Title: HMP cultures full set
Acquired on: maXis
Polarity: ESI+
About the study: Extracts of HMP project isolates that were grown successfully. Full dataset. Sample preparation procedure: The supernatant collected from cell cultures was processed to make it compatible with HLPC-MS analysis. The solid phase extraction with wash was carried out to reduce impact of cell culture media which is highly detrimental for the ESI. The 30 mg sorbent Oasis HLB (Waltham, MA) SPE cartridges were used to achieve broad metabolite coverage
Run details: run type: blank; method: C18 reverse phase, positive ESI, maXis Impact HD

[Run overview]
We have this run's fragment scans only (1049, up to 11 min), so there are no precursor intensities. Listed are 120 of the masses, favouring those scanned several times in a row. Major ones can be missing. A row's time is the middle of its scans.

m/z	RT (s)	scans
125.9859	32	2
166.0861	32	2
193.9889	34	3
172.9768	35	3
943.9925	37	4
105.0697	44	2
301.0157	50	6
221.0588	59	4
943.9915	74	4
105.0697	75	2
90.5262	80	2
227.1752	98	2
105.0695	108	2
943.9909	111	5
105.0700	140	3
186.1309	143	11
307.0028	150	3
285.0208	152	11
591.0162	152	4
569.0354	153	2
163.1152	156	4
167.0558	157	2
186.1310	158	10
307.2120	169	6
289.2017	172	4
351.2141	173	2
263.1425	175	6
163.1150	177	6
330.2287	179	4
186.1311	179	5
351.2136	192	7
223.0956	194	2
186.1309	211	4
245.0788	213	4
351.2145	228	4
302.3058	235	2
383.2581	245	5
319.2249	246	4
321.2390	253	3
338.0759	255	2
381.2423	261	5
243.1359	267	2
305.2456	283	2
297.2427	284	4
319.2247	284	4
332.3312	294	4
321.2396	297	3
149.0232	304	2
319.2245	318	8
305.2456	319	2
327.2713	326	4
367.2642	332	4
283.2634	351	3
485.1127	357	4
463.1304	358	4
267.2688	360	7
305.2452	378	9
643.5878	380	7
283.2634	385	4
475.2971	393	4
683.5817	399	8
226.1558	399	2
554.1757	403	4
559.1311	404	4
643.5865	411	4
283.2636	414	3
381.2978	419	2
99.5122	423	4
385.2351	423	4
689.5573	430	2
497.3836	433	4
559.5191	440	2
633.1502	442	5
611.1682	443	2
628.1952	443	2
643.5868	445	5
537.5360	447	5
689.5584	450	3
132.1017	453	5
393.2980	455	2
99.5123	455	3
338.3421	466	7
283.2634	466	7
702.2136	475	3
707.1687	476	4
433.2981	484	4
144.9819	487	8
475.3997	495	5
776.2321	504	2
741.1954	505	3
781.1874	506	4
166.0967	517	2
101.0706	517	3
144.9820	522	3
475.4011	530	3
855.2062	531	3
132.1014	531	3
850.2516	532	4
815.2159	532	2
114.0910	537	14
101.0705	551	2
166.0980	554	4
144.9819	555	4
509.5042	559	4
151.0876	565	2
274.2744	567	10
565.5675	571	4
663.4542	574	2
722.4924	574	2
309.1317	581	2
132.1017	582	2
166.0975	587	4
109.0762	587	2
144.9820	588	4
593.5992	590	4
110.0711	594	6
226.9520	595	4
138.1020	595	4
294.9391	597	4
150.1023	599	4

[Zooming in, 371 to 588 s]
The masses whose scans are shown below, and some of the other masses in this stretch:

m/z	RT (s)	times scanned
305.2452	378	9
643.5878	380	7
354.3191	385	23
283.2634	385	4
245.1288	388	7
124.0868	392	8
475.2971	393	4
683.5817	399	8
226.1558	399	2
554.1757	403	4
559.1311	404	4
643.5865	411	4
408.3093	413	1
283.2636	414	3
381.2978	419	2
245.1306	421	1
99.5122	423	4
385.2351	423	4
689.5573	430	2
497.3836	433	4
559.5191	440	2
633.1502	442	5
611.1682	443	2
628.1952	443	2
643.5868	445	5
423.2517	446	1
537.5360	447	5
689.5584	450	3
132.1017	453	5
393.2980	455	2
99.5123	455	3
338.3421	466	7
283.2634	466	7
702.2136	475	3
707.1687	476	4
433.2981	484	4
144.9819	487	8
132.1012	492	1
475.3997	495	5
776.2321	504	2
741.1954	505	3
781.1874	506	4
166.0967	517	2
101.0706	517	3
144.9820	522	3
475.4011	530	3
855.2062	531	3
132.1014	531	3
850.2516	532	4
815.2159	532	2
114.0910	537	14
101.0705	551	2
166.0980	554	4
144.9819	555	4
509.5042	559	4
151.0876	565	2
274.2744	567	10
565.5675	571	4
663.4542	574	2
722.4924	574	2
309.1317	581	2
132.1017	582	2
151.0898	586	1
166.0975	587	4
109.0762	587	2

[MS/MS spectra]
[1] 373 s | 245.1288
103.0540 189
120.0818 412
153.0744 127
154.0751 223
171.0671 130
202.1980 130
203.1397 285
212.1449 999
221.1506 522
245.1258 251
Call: Best ion formula, uncertain: C14H17N2O2+. Some main peaks are unassigned, so the spectrum may be mixed.

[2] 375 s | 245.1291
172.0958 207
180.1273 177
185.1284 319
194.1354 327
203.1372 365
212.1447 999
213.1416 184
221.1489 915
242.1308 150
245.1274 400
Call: Best ion formula, uncertain: C14H17N2O2+. This scan alone may not settle the call. Some main peaks are unassigned, so the spectrum may be mixed.

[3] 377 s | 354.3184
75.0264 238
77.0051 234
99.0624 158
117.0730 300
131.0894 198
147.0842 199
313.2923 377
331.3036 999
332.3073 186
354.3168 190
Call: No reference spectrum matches. Formula: undetermined.

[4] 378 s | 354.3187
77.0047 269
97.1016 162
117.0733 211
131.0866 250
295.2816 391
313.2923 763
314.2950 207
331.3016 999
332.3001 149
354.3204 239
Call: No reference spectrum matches. Formula: undetermined. Low-mass fragments fit 97.1016 C7H13+.

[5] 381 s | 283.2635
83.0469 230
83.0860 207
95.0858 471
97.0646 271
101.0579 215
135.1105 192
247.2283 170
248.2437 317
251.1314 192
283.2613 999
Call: The ion is C18H35O2+.

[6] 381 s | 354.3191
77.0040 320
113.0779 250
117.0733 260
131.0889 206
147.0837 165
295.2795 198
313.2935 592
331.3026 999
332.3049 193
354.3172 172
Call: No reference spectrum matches. Formula: undetermined.

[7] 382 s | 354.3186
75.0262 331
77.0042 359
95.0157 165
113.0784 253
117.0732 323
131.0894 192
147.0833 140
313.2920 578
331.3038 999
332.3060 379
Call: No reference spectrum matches. Formula: undetermined.

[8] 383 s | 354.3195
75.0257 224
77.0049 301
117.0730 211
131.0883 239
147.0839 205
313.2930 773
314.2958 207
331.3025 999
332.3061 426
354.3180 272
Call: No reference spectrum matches. Formula: undetermined.

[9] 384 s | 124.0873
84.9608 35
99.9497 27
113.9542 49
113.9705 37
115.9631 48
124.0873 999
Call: Best ion formula, uncertain: C6H10N3+. This scan alone may not settle the call.

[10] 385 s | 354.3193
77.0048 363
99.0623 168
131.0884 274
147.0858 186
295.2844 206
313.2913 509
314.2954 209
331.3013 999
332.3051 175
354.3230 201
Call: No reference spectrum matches. Formula: undetermined.

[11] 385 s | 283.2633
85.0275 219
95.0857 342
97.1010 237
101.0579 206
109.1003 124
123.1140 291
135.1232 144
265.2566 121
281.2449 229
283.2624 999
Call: The ion is C18H35O2+.

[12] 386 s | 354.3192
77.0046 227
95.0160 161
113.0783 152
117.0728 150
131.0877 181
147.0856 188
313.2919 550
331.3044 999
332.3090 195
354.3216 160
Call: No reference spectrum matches. Formula: undetermined.

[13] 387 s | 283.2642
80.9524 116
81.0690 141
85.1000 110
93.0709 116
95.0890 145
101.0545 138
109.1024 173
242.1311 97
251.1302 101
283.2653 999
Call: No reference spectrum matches. Formula: undetermined. Low-mass fragments fit 85.1000 C6H13+.

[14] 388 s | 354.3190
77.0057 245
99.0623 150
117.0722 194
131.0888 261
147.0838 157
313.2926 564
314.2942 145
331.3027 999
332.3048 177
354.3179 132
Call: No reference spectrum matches. Formula: undetermined.

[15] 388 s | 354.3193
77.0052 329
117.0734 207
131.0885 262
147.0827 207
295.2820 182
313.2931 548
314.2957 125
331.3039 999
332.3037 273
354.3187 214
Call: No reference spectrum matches. Formula: undetermined.

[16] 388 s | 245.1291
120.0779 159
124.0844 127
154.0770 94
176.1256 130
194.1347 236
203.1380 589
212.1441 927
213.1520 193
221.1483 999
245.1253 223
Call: The ion is C14H17N2O2+. This scan alone may not settle the call. Some main peaks are unassigned, so the spectrum may be mixed.

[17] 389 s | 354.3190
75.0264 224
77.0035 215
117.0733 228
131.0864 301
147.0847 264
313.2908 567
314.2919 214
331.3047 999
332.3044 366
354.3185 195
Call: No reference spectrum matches. Formula: undetermined. Low-mass fragments fit 131.0864 C10H11+.

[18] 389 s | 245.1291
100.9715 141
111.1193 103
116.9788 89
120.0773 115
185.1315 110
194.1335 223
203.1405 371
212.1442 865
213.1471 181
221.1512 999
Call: Best ion formula, uncertain: C14H17N2O2+. This scan alone may not settle the call. Some main peaks are unassigned, so the spectrum may be mixed.

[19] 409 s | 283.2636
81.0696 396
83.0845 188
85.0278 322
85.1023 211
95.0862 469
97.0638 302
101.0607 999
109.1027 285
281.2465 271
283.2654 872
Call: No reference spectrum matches. Formula: undetermined. Low-mass fragments fit 95.0862 C7H11+, 85.0278 C4H5O2+, 83.0845 C6H11+, 81.0696 C6H9+.

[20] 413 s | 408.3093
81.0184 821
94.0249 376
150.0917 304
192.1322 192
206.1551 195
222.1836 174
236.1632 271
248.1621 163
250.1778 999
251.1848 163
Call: Best ion formula, uncertain: C24H42NO4+. Confidence 0.66.
Peaks: 150.0917: C9H12NO+; 222.1836: C14H24NO+; 236.1632: C14H22NO2+; 248.1621: C15H22NO2+; 250.1778: C15H24NO2+

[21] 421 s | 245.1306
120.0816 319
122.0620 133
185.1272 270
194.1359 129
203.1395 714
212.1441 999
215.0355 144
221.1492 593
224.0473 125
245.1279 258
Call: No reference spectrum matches. Formula: undetermined. Low-mass fragments fit 120.0816 C8H10N+. Possible markers: 120.0816 (phenylalanine immonium).

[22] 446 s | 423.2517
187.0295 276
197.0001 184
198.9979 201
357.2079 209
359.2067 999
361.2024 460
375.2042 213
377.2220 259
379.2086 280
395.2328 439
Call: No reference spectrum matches. Formula: undetermined.

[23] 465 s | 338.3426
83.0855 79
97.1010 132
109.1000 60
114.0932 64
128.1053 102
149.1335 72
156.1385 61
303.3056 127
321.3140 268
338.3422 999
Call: C22H44NO+; most likely C22H43NO as [M+H]+. No structure assigned. Confidence 0.97. Likely class: Fatty Acyls.
Peaks: 83.0855: C6H11+; 97.1010: C7H13+; 109.1000: C8H13+; 156.1385: C9H18NO+; 303.3056: C22H39+ (loss of H2O + NH3); 321.3140: C22H41O+ (loss of NH3); 338.3422: C22H44NO+ (precursor)

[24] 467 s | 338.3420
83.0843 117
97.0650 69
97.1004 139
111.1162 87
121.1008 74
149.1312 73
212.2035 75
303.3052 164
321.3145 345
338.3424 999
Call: Lipid FA 22:1 amide (C22H43NO, [M+H]+), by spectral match. The chain is known only by its carbons and double bonds. Compound class: fatty acid amide.
Peaks: 83.0843: C6H11+; 97.0650: C6H9O+; 97.1004: C7H13+; 111.1162: C8H15+; 121.1008: C9H13+; 149.1312: C11H17+; 303.3052: C22H39+ (loss of H2O + NH3); 321.3145: C22H41O+ (loss of NH3); 338.3424: C22H44NO+ (precursor)

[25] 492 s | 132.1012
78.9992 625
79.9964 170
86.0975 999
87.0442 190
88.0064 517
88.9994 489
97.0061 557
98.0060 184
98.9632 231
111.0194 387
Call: The ion is C6H14NO2+. Some main peaks are unassigned, so the spectrum may be mixed.

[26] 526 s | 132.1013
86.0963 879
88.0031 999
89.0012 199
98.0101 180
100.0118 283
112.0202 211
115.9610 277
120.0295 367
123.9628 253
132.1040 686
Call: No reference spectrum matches. Formula: undetermined. Losses from the precursor: CH2O2 to 86.0963. Low-mass fragments fit 86.0963 C5H12N+. Possible markers: 86.0963 (leucine or isoleucine immonium).

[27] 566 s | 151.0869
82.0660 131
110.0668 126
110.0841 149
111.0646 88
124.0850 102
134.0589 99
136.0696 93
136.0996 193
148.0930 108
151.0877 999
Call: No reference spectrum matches. Formula: undetermined. Losses from the precursor: NH3 to 134.0589. Low-mass fragments fit 82.0660 C5H8N+.

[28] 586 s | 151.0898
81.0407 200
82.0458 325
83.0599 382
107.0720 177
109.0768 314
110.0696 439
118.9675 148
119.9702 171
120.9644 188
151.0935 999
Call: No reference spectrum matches. Formula: undetermined.

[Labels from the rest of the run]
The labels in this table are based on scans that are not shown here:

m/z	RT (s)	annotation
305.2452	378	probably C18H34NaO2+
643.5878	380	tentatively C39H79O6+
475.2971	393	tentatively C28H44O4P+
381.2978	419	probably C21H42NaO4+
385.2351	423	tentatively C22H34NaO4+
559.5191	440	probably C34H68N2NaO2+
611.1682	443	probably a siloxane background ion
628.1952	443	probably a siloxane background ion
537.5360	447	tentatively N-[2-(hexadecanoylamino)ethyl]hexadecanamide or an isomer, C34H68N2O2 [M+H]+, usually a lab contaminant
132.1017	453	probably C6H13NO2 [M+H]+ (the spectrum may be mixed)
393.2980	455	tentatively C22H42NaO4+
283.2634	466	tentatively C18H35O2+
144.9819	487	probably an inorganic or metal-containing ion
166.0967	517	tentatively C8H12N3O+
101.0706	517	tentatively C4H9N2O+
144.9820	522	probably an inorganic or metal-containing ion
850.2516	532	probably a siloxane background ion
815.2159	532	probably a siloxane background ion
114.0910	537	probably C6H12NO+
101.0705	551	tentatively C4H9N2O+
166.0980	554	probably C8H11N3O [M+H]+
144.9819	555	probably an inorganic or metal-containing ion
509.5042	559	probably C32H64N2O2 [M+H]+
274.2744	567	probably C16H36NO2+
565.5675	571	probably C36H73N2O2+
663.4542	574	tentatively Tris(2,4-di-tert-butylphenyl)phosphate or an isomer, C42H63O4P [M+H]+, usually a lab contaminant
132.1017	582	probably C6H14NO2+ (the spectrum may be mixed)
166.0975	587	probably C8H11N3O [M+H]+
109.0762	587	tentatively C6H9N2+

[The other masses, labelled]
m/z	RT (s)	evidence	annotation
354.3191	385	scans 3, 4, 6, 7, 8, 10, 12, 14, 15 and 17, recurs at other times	not assigned (perhaps background, or a peak's tail)
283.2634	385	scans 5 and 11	probably C18H35O2+
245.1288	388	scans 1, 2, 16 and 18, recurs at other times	tentatively C14H17N2O2+ (the spectrum may be mixed) (perhaps background, or a peak's tail)
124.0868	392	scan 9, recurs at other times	tentatively C6H10N3+ (perhaps background, or a peak's tail)
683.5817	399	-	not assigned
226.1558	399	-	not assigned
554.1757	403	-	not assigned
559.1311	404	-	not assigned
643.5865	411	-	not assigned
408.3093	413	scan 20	tentatively C24H42NO4+
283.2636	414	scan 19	not assigned
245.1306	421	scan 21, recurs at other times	not assigned (perhaps background, or a peak's tail)
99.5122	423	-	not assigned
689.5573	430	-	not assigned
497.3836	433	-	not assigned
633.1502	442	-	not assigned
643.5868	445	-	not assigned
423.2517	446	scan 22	not assigned
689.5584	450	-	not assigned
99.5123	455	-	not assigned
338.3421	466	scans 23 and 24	putatively FA 22:1 amide, C22H43NO [M+H]+, usually a lab contaminant
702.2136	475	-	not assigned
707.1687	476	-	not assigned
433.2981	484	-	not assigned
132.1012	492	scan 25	probably C6H14NO2+ (the spectrum may be mixed)
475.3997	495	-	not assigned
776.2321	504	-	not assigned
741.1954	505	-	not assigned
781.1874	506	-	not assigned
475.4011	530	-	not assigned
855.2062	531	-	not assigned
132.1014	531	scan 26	not assigned
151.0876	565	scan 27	not assigned
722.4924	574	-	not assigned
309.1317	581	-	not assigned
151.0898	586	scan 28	not assigned